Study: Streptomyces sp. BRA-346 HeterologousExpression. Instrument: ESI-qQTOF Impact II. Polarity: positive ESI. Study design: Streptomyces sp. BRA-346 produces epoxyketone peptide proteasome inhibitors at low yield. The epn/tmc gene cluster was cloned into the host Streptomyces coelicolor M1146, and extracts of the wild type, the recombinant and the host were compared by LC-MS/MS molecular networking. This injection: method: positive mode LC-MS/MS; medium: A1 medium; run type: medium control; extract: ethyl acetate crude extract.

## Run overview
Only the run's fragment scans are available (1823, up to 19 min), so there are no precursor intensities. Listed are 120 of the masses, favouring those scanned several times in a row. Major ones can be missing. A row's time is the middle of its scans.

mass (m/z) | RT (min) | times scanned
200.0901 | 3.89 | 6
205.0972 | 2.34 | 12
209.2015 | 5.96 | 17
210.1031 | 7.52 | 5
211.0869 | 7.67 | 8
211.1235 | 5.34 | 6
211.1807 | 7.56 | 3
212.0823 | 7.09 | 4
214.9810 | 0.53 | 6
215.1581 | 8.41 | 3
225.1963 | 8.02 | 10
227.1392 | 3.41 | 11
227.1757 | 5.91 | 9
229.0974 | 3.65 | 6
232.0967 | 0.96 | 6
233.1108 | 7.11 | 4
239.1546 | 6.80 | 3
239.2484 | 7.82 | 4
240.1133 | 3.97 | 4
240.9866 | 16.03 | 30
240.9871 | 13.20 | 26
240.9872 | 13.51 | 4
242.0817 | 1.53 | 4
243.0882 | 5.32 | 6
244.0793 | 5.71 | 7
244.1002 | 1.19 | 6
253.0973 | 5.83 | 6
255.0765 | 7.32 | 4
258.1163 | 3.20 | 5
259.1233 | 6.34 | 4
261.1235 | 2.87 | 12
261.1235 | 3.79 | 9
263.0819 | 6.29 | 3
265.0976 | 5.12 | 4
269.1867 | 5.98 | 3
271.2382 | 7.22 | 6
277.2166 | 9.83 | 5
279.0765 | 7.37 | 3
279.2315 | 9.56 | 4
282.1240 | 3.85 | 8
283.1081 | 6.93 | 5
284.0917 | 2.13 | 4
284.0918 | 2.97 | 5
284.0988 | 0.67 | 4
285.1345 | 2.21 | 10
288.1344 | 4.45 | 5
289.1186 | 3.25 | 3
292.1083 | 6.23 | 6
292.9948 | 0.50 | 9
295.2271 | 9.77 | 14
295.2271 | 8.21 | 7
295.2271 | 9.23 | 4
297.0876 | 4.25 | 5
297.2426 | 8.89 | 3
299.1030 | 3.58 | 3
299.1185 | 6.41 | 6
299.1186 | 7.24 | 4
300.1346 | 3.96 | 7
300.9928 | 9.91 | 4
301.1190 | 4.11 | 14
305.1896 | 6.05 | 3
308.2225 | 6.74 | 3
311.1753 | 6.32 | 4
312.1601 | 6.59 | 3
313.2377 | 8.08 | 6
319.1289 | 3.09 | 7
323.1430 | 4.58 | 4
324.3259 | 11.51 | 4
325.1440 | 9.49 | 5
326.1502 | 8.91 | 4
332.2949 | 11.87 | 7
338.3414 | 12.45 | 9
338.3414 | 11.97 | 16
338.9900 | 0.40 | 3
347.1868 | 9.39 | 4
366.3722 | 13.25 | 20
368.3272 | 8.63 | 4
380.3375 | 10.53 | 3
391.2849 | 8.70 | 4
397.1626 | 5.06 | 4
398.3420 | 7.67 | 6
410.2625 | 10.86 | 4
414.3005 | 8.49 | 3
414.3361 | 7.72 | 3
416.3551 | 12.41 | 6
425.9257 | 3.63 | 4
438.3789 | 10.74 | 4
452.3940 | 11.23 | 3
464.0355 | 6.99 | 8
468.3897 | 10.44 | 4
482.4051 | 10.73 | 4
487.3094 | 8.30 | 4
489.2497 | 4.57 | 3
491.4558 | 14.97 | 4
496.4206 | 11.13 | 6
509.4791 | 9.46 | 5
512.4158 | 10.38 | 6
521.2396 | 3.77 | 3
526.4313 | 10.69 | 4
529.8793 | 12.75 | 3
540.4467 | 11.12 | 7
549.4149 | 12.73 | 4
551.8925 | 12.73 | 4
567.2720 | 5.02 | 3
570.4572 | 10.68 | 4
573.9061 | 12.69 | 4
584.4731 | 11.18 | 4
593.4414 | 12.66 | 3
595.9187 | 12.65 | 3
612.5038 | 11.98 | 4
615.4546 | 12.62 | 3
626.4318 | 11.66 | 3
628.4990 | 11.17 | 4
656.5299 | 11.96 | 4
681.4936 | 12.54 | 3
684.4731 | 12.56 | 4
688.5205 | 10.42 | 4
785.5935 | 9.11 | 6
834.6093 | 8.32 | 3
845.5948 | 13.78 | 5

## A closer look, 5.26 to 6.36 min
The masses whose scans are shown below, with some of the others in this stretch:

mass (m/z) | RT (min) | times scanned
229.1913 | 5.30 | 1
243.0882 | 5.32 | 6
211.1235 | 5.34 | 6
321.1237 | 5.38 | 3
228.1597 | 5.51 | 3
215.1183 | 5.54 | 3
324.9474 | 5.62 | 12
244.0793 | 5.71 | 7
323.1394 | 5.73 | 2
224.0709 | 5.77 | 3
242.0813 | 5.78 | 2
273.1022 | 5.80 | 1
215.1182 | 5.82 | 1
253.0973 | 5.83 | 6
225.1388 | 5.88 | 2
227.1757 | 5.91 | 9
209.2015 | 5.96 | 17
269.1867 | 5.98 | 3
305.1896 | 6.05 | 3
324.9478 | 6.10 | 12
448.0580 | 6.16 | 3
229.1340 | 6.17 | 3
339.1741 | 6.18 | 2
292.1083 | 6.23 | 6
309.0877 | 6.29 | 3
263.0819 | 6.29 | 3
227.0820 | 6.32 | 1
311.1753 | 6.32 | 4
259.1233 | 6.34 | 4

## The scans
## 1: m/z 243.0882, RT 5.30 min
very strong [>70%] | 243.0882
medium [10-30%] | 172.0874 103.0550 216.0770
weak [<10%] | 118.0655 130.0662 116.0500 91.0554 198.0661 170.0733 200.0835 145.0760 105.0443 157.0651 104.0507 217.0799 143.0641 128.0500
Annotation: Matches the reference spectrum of lumichrome. Formula C12H10N4O2, ion [M+H]+, structure Cc1cc2nc3[nH]c(=O)[nH]c(=O)c3nc2cc1C. (Pteridines and derivatives).
Fragment ions:
- 243.0882 C12H11N4O2+ precursor
- 216.0770 C11H10N3O2+ (loss of HCN)
- 200.0835 C11H10N3O+ (loss of HNCO)
- 198.0661 C11H8N3O+ (loss of CH3NO)
- 172.0874 C10H10N3+ (loss of C2HNO2)
- 145.0760 C9H9N2+ (loss of C3H2N2O2)
- 130.0662 C9H8N+
- 118.0655 C8H8N+
- 116.0500 C8H6N+
- 104.0507 C7H6N+
- 103.0550 C8H7+
- 91.0554 C7H7+

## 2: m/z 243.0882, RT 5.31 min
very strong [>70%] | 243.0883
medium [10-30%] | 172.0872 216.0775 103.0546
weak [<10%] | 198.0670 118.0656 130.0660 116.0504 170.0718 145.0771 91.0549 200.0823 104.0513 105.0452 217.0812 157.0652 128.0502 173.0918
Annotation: [M+H]+ of lumichrome (C12H10N4O2); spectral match. Cc1cc2nc3[nH]c(=O)[nH]c(=O)c3nc2cc1C. (Organoheterocyclic compounds > Pteridines and derivatives).
Fragment ions:
- 243.0883 C12H11N4O2+ precursor
- 216.0775 C11H10N3O2+ (loss of HCN)
- 200.0823 C11H10N3O+ (loss of HNCO)
- 198.0670 C11H8N3O+ (loss of CH3NO)
- 172.0872 C10H10N3+ (loss of C2HNO2)
- 170.0718 C10H8N3+ (loss of C2H3NO2)
- 145.0771 C9H9N2+ (loss of C3H2N2O2)
- 130.0660 C9H8N+
- 118.0656 C8H8N+
- 116.0504 C8H6N+
- 103.0546 C8H7+
- 91.0549 C7H7+

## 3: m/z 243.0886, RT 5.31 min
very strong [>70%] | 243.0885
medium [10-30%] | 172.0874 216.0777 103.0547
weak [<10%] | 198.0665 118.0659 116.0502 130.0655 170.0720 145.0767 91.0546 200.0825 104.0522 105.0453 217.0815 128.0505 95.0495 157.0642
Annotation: C12H10N4O2, seen as [M+H]+. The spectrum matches lumichrome, Cc1cc2nc3[nH]c(=O)[nH]c(=O)c3nc2cc1C (MSI level 2). Isomers are not excluded. Compound class: Pteridines and derivatives.
Fragment ions:
- 243.0885 C12H11N4O2+ precursor
- 216.0777 C11H10N3O2+ (loss of HCN)
- 200.0825 C11H10N3O+ (loss of HNCO)
- 198.0665 C11H8N3O+ (loss of CH3NO)
- 172.0874 C10H10N3+ (loss of C2HNO2)
- 170.0720 C10H8N3+ (loss of C2H3NO2)
- 145.0767 C9H9N2+ (loss of C3H2N2O2)
- 130.0655 C9H8N+
- 118.0659 C8H8N+
- 116.0502 C8H6N+
- 103.0547 C8H7+
- 95.0495 C6H7O+
- 91.0546 C7H7+

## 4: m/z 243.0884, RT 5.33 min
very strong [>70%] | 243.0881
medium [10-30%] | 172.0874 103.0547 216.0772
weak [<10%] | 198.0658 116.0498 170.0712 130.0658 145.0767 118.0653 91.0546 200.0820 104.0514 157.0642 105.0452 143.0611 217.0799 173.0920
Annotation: Level 2: lumichrome | C12H10N4O2 | [M+H]+ | Cc1cc2nc3[nH]c(=O)[nH]c(=O)c3nc2cc1C. Class: Organoheterocyclic compounds / Pteridines and derivatives.
Fragment ions:
- 243.0881 C12H11N4O2+ precursor
- 216.0772 C11H10N3O2+ (loss of HCN)
- 200.0820 C11H10N3O+ (loss of HNCO)
- 172.0874 C10H10N3+ (loss of C2HNO2)
- 170.0712 C10H8N3+ (loss of C2H3NO2)
- 145.0767 C9H9N2+ (loss of C3H2N2O2)
- 143.0611 C9H7N2+
- 130.0658 C9H8N+
- 118.0653 C8H8N+
- 116.0498 C8H6N+
- 103.0547 C8H7+
- 91.0546 C7H7+

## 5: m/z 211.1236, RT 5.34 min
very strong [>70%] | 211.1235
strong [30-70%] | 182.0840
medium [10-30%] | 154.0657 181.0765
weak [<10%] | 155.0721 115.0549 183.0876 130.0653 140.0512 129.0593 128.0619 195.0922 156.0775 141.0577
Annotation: Tentatively 1-propyl-9H-pyrido[3,4-b]indole, CCCc1nccc2c1[nH]c1ccccc12 (C14H14N2, [M+H]+). Estimated probability 0.67.
Fragment ions:
- 211.1235 C14H15N2+ precursor
- 182.0840 C12H10N2+•
- 181.0765 C12H9N2+ (loss of C2H6)
- 154.0657 C11H8N+ (loss of C3H7N)
- 115.0549 C9H7+ (loss of C5H8N2)
Candidates for C14H14N2 [M+H]+, with the chance of each:
- 1-propyl-9H-pyrido[3,4-b]indole, CCCc1nccc2c1[nH]c1ccccc12 (0.67)
- something else (0.33)

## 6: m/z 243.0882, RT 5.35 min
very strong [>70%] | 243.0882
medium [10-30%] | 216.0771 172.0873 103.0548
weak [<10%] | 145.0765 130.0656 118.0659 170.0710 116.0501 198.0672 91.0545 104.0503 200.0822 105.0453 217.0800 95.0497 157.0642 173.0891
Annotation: [M+H]+ of lumichrome (C12H10N4O2); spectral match. Cc1cc2nc3[nH]c(=O)[nH]c(=O)c3nc2cc1C. Class: Pteridines and derivatives.
Fragment ions:
- 243.0882 C12H11N4O2+ precursor
- 216.0771 C11H10N3O2+ (loss of HCN)
- 200.0822 C11H10N3O+ (loss of HNCO)
- 198.0672 C11H8N3O+ (loss of CH3NO)
- 172.0873 C10H10N3+ (loss of C2HNO2)
- 170.0710 C10H8N3+ (loss of C2H3NO2)
- 145.0765 C9H9N2+ (loss of C3H2N2O2)
- 130.0656 C9H8N+
- 118.0659 C8H8N+
- 116.0501 C8H6N+
- 104.0503 C7H6N+
- 103.0548 C8H7+
- 95.0497 C6H7O+
- 91.0545 C7H7+

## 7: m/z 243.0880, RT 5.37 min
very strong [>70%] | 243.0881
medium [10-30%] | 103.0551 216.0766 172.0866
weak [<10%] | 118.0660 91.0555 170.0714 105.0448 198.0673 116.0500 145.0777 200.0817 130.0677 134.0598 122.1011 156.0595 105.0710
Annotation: Best structure, with high confidence: lumichrome, Cc1cc2nc3[nH]c(=O)[nH]c(=O)c3nc2cc1C (C12H10N4O2, [M+H]+). Estimated probability 0.97. Likely class: Pteridines and derivatives.
Fragment ions:
- 243.0881 C12H11N4O2+ precursor
- 198.0673 C11H8N3O+ (loss of CH3NO)
- 170.0714 C10H8N3+ (loss of C2H3NO2)
- 134.0598 C8H8NO+
- 118.0660 C8H8N+
- 116.0500 C8H6N+
- 105.0710 C8H9+
- 105.0448 C6H5N2+
- 103.0551 C8H7+
- 91.0555 C7H7+
Candidates for C12H10N4O2 [M+H]+, with the chance of each:
- lumichrome, Cc1cc2nc3[nH]c(=O)[nH]c(=O)c3nc2cc1C (0.97)
- something else (0.03)

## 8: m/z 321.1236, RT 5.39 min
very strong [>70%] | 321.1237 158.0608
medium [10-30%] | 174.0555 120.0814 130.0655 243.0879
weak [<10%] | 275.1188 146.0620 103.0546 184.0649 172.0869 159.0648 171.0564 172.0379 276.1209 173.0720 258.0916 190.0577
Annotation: Tentatively 3-phenyl-2-(quinoline-3-carbonylamino)propanoic acid, O=C(NC(Cc1ccccc1)C(=O)O)c1cnc2ccccc2c1 (C19H16N2O3, [M+H]+). Estimated probability 0.54. Likely class: Carboxylic acids and derivatives.
Fragment ions:
- 321.1237 C19H17N2O3+ precursor
- 275.1188 C18H15N2O+ (loss of CH2O2)
- 174.0555 C10H8NO2+
- 171.0564 C10H7N2O+
- 158.0608 C10H8NO+
- 130.0655 C9H8N+
- 120.0814 C8H10N+
- 103.0546 C8H7+
Candidates for C19H16N2O3 [M+H]+, with the chance of each:
- 3-phenyl-2-(quinoline-3-carbonylamino)propanoic acid, O=C(NC(Cc1ccccc1)C(=O)O)c1cnc2ccccc2c1 (0.54)
- 2-[benzyl(quinoline-6-carbonyl)amino]acetic acid, O=C(O)CN(Cc1ccccc1)C(=O)c1ccc2ncccc2c1 (0.04)
- something else (0.42)

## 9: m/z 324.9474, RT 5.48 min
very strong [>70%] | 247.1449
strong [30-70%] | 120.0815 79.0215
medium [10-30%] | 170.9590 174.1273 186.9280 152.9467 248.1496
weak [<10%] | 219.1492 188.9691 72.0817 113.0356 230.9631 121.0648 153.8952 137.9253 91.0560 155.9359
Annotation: Reads as inorganic or metal-containing ion. A better scan would help confirm this. Estimated probability 0.78.

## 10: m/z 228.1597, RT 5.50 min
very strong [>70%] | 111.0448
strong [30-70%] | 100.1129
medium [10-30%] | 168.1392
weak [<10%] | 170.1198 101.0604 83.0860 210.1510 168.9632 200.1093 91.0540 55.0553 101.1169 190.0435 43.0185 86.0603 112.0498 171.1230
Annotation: Likely formula C12H21NO3 ([M+H]+, ion C12H22NO3+). Estimated probability 0.72.
Fragment ions:
- 168.1392 C10H18NO+ (loss of C2H4O2)
- 111.0448 C6H7O2+
- 101.0604 C5H9O2+
- 100.1129 C6H14N+
- 83.0860 C6H11+
Candidates for C12H21NO3 [M+H]+, with the chance of each:
- C=CCCCCNC(=O)CCCCC(=O)O (in silico) (0.09)
- 6-(cyclohexylamino)-6-oxohexanoic acid, O=C(O)CCCCC(=O)NC1CCCCC1 (0.06)
- something else (0.85)

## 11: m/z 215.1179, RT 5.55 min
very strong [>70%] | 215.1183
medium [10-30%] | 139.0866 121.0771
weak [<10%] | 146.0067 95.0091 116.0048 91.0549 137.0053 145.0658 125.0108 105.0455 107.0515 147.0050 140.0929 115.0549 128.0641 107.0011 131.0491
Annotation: Tentative composition C13H15N2O+. Estimated probability 0.87.
Fragment ions:
- 215.1183 C13H15N2O+ precursor
- 145.0658 C10H9O+ (loss of C3H6N2)
- 139.0866 C7H11N2O+ (loss of C6H4)
- 131.0491 C9H7O+ (loss of C4H8N2)
- 121.0771 C7H9N2+ (loss of C6H6O)
- 115.0549 C9H7+
- 105.0455 C6H5N2+
- 91.0549 C7H7+
Candidates for C13H14N2O [M+H]+, with the chance of each:
- 4-[(5,6-dimethylpyrazin-2-yl)methyl]phenol, Cc1ncc(Cc2ccc(O)cc2)nc1C (0.17)
- something else (0.83)

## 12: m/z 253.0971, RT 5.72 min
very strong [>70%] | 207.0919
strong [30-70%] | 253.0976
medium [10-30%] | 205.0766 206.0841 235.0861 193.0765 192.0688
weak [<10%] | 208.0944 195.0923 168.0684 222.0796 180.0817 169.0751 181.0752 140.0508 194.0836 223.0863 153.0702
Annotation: Likely formula C15H12N2O2 ([M+H]+, ion C15H13N2O2+). Estimated probability 0.93.
Fragment ions:
- 253.0976 C15H13N2O2+ precursor
- 207.0919 C14H11N2+ (loss of CH2O2)
- 206.0841 C14H10N2+•
- 205.0766 C14H9N2+ (loss of CH4O2)
- 195.0923 C13H11N2+ (loss of C2H2O2)
- 193.0765 C13H9N2+ (loss of C2H4O2)
- 192.0688 C13H8N2+•
- 180.0817 C13H10N+ (loss of C2H3NO2)

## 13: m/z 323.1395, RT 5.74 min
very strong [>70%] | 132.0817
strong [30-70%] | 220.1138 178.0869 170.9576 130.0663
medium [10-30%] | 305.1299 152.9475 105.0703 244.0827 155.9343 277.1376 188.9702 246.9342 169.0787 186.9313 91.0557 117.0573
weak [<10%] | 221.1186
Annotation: Likely formula C19H18N2O3 ([M+H]+, ion C19H19N2O3+). Estimated probability 0.83.
Fragment ions:
- 305.1299 C19H17N2O2+ (loss of H2O)
- 220.1138 C16H14N+
- 178.0869 C10H12NO2+
- 132.0817 C9H10N+
- 130.0663 C9H8N+
- 117.0573 C8H7N+•
- 105.0703 C8H9+
Candidates for C19H18N2O3 [M+H]+, with the chance of each:
- O=C(CNC(Cc1ccccc1)C(=O)O)c1c[nH]c2ccccc12 (in silico) (0.19)
- something else (0.81)

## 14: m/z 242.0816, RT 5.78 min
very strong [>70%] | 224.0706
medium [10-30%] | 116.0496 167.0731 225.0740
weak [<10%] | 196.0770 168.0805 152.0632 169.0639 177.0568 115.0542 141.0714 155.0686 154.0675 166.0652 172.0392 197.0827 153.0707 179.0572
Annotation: Likely formula C14H11NO3 ([M+H]+, ion C14H12NO3+). Estimated probability 0.94.
Fragment ions:
- 224.0706 C14H10NO2+ (loss of H2O)
- 196.0770 C13H10NO+ (loss of CH2O2)
- 168.0805 C12H10N+ (loss of C2H2O3)
- 167.0731 C12H9N+•
- 116.0496 C8H6N+

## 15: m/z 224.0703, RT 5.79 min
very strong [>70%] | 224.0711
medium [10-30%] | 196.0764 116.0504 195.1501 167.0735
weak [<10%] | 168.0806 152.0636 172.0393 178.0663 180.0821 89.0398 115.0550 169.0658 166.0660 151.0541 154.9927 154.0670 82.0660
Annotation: Comes out with scan 14, and the two masses fit one molecule, C14H11NO3, as [M+H]+ there and [M+H-H2O]+ here. That would make the ion C14H10NO2+.
Fragment ions:
- 224.0711 C14H10NO2+ precursor
- 196.0764 C13H10NO+ (loss of CO)
- 180.0821 C13H10N+ (loss of CO2)
- 178.0663 C13H8N+ (loss of CH2O2)
- 172.0393 C10H6NO2+ (loss of C4H4)
- 169.0658 C12H9O+ (loss of C2HNO)
- 168.0806 C12H10N+ (loss of C2O2)
- 167.0735 C12H9N+•
- 166.0660 C12H8N+ (loss of C2H2O2)
- 152.0636 C12H8+•
- 151.0541 C12H7+ (loss of C2H3NO2)
- 116.0504 C8H6N+
- 115.0550 C9H7+
- 89.0398 C7H5+

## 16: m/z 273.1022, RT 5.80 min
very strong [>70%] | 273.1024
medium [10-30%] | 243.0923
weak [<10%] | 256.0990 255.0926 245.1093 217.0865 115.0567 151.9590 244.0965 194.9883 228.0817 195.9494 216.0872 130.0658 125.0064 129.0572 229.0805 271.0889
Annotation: Tentative composition C18H13N2O+. The call may need more than this one scan.

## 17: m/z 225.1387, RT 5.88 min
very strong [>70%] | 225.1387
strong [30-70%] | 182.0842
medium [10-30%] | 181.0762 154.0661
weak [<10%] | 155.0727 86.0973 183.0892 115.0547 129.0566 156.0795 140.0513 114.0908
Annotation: [M+H]+ of C15H16N2; a weak lead is 1-butyl-9H-pyrido[3,4-b]indole, CCCCc1nccc2c1[nH]c1ccccc12 or something close to it. Estimated probability 0.51.
Fragment ions:
- 225.1387 C15H17N2+ precursor
- 182.0842 C12H10N2+•
- 181.0762 C12H9N2+ (loss of C3H8)
- 155.0727 C11H9N+•
- 154.0661 C11H8N+ (loss of C4H9N)
- 115.0547 C9H7+
- 86.0973 C5H12N+

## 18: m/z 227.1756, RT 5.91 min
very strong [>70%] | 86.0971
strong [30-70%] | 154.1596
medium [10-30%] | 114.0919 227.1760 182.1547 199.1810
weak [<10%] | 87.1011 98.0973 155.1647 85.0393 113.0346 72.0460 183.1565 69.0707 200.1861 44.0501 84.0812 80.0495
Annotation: Composition C12H23N2O2+; not identified further. Estimated probability 1.00. Likely class: Carboxylic acids and derivatives.
Fragment ions:
- 227.1760 C12H23N2O2+ precursor
- 199.1810 C11H23N2O+ (loss of CO)
- 182.1547 C11H20NO+ (loss of CH3NO)
- 154.1596 C10H20N+ (loss of C2H3NO2)
- 114.0919 C6H12NO+
- 98.0973 C6H12N+
- 86.0971 C5H12N+

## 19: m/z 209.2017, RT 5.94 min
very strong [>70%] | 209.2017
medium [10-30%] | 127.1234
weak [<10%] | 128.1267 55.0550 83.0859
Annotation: Likely formula C13H24N2 ([M+H]+, ion C13H25N2+). Estimated probability 0.84.
Fragment ions:
- 209.2017 C13H25N2+ precursor
- 127.1234 C7H15N2+ (loss of C6H10)
- 55.0550 C4H7+

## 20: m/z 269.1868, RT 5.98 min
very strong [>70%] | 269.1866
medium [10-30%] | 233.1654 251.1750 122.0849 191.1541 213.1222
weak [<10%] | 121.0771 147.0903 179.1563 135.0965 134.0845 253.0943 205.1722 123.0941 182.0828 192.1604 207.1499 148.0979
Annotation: Likely formula C14H24N2O3 ([M+H]+, ion C14H25N2O3+).

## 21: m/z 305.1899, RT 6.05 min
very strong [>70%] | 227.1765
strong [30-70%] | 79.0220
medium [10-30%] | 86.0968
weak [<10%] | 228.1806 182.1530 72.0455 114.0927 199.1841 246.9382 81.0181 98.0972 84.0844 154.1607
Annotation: Low-mass fragments fit 86.0968 C5H12N+. Candidate ion formulas, none certain: C14H29N2O3S+, score 0.27.

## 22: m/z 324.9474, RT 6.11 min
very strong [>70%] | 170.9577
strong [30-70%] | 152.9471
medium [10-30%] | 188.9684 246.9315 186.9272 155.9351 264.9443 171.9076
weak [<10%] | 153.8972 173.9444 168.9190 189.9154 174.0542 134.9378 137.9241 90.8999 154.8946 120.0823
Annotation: Reads as inorganic or metal-containing ion. Estimated probability 0.80.

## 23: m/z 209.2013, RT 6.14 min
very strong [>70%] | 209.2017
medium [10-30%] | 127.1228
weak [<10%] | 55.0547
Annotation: Likely formula C13H24N2 ([M+H]+, ion C13H25N2+). Estimated probability 0.84.
Fragment ions:
- 209.2017 C13H25N2+ precursor
- 127.1228 C7H15N2+ (loss of C6H10)
- 55.0547 C4H7+

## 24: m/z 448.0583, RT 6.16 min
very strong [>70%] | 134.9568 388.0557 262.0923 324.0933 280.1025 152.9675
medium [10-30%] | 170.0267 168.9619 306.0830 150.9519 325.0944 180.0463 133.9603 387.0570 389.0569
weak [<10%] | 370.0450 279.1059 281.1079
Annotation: Likely iron adduct ion: FeC12H26NO11S+. Estimated probability 0.56.

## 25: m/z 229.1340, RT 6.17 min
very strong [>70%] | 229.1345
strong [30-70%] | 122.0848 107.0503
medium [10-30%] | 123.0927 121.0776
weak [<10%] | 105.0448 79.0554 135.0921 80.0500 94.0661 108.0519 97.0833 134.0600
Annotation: Likely formula C14H16N2O ([M+H]+, ion C14H17N2O+). Estimated probability 0.99.
Fragment ions:
- 229.1345 C14H17N2O+ precursor
- 135.0921 C8H11N2+ (loss of C6H6O)
- 123.0927 C7H11N2+
- 122.0848 C7H10N2+•
- 107.0503 C7H7O+
- 105.0448 C6H5N2+
- 80.0500 C5H6N+
- 79.0554 C6H7+

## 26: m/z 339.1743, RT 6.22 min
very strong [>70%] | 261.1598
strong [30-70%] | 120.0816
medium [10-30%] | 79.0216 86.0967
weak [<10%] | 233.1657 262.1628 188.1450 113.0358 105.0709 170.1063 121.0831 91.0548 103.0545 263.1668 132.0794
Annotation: Candidate ion formulas, none certain: C17H27N2O3S+, score 0.75. Top candidate: [M+H]+ of C17H26N2O3S. Assuming C17H27N2O3S+: assigned product ions: 261.1598 C15H21N2O2+, 233.1657 C14H21N2O+, 188.1450 C13H18N+, 120.0816 C8H10N+, 86.0967 C5H12N+, 79.0216 C2H7OS+.

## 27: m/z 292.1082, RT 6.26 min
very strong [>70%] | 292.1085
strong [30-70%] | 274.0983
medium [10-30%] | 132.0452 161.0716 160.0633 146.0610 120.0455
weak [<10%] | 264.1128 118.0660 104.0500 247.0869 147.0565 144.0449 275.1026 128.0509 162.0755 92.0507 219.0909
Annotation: Likely formula C17H13N3O2 ([M+H]+, ion C17H14N3O2+). Estimated probability 0.99. Likely class: Diazanaphthalenes.
Fragment ions:
- 292.1085 C17H14N3O2+ precursor
- 274.0983 C17H12N3O+ (loss of H2O)
- 247.0869 C16H11N2O+ (loss of CH3NO)
- 161.0716 C9H9N2O+
- 160.0633 C9H8N2O+•
- 147.0565 C8H7N2O+
- 146.0610 C9H8NO+
- 144.0449 C9H6NO+
- 132.0452 C8H6NO+
- 128.0509 C9H6N+
- 120.0455 C7H6NO+
- 118.0660 C8H8N+
- 104.0500 C7H6N+
- 92.0507 C6H6N+
Candidates for C17H13N3O2 [M+H]+, with the chance of each:
- O=C1Nc2ccccc2C1Cc1nc2ccccc2c(=O)[nH]1 (in silico) (0.13)
- O=c1c2ccccc2nc2n1C1Nc3ccccc3C1(O)C2 (0.08)
- something else (0.79)

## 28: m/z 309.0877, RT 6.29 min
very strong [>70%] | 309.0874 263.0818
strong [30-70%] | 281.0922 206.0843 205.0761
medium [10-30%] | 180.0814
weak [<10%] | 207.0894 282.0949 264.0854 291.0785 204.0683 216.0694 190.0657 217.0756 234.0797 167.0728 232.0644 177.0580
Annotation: Tentatively Flazin, O=C(O)c1cc2c([nH]c3ccccc32)c(-c2ccc(CO)o2)n1 (C17H12N2O4, [M+H]+). Estimated probability 0.52.
Fragment ions:
- 309.0874 C17H13N2O4+ precursor
- 291.0785 C17H11N2O3+ (loss of H2O)
- 281.0922 C16H13N2O3+ (loss of CO)
- 263.0818 C16H11N2O2+ (loss of CH2O2)
- 206.0843 C14H10N2+•
- 205.0761 C14H9N2+
- 190.0657 C14H8N+
- 180.0814 C13H10N+
Candidates for C17H12N2O4 [M+H]+, with the chance of each:
- Flazin, O=C(O)c1cc2c([nH]c3ccccc32)c(-c2ccc(CO)o2)n1 (0.52)
- O=C1c2ncccc2-c2[nH]c(=O)c3cc(CO)c(CO)cc3c21 (0.03)
- something else (0.45)

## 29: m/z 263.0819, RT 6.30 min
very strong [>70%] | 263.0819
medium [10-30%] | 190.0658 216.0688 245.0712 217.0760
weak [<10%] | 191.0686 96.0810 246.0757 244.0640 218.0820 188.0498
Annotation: Composition C16H11N2O2+; not identified further. Estimated probability 1.00.
Fragment ions:
- 263.0819 C16H11N2O2+ precursor
- 245.0712 C16H9N2O+ (loss of H2O)
- 217.0760 C15H9N2+ (loss of CH2O2)
- 216.0688 C15H8N2+•
- 190.0658 C14H8N+ (loss of C2H3NO2)

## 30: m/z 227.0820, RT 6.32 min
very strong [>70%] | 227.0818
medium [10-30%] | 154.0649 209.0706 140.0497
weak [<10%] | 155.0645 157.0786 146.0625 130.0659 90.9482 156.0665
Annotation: Tentative composition C13H11N2O2+.

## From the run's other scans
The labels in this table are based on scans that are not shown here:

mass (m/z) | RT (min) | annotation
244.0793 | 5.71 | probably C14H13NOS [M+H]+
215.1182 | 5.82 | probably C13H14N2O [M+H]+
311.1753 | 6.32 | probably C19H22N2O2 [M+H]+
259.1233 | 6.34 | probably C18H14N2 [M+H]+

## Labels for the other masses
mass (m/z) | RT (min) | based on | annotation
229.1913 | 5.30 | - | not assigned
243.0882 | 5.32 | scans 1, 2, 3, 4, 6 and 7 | putatively lumichrome, C12H10N4O2 [M+H]+
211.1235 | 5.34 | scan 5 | tentatively 1-propyl-9H-pyrido[3,4-b]indole, C14H14N2 [M+H]+
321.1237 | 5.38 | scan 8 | tentatively 3-phenyl-2-(quinoline-3-carbonylamino)propanoic acid, C19H16N2O3 [M+H]+
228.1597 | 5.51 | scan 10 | probably C12H21NO3 [M+H]+
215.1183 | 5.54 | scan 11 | tentatively C13H15N2O+
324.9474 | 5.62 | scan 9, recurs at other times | probably an inorganic or metal-containing ion (perhaps background, or a peak's tail)
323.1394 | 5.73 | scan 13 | probably C19H18N2O3 [M+H]+
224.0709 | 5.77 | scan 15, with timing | probably [M+H-H2O]+ of the molecule that gives 242.0813 (C14H11NO3)
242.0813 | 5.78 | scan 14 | probably C14H11NO3 [M+H]+
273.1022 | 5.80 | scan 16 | tentatively C18H13N2O+
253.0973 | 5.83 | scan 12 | probably C15H12N2O2 [M+H]+
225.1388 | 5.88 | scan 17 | tentatively 1-butyl-9H-pyrido[3,4-b]indole or an isomer, C15H16N2 [M+H]+
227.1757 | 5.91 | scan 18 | C12H23N2O2+
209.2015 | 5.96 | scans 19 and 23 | probably C13H24N2 [M+H]+
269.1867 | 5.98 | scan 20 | probably C14H24N2O3 [M+H]+
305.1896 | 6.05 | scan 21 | not assigned
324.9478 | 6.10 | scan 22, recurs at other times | probably an inorganic or metal-containing ion (perhaps background, or a peak's tail)
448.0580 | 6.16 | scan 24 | probably an iron adduct ion
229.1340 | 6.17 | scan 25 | probably C14H16N2O [M+H]+
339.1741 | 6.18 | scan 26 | not assigned
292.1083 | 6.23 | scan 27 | probably C17H13N3O2 [M+H]+
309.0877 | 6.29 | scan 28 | tentatively Flazin, C17H12N2O4 [M+H]+
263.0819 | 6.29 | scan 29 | C16H11N2O2+
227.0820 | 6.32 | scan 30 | tentatively C13H11N2O2+

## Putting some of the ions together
- At 5.78 min, 2 masses probably come from one molecule, C14H11NO3: 242.0813 [M+H]+ and 224.0709 [M+H-H2O]+.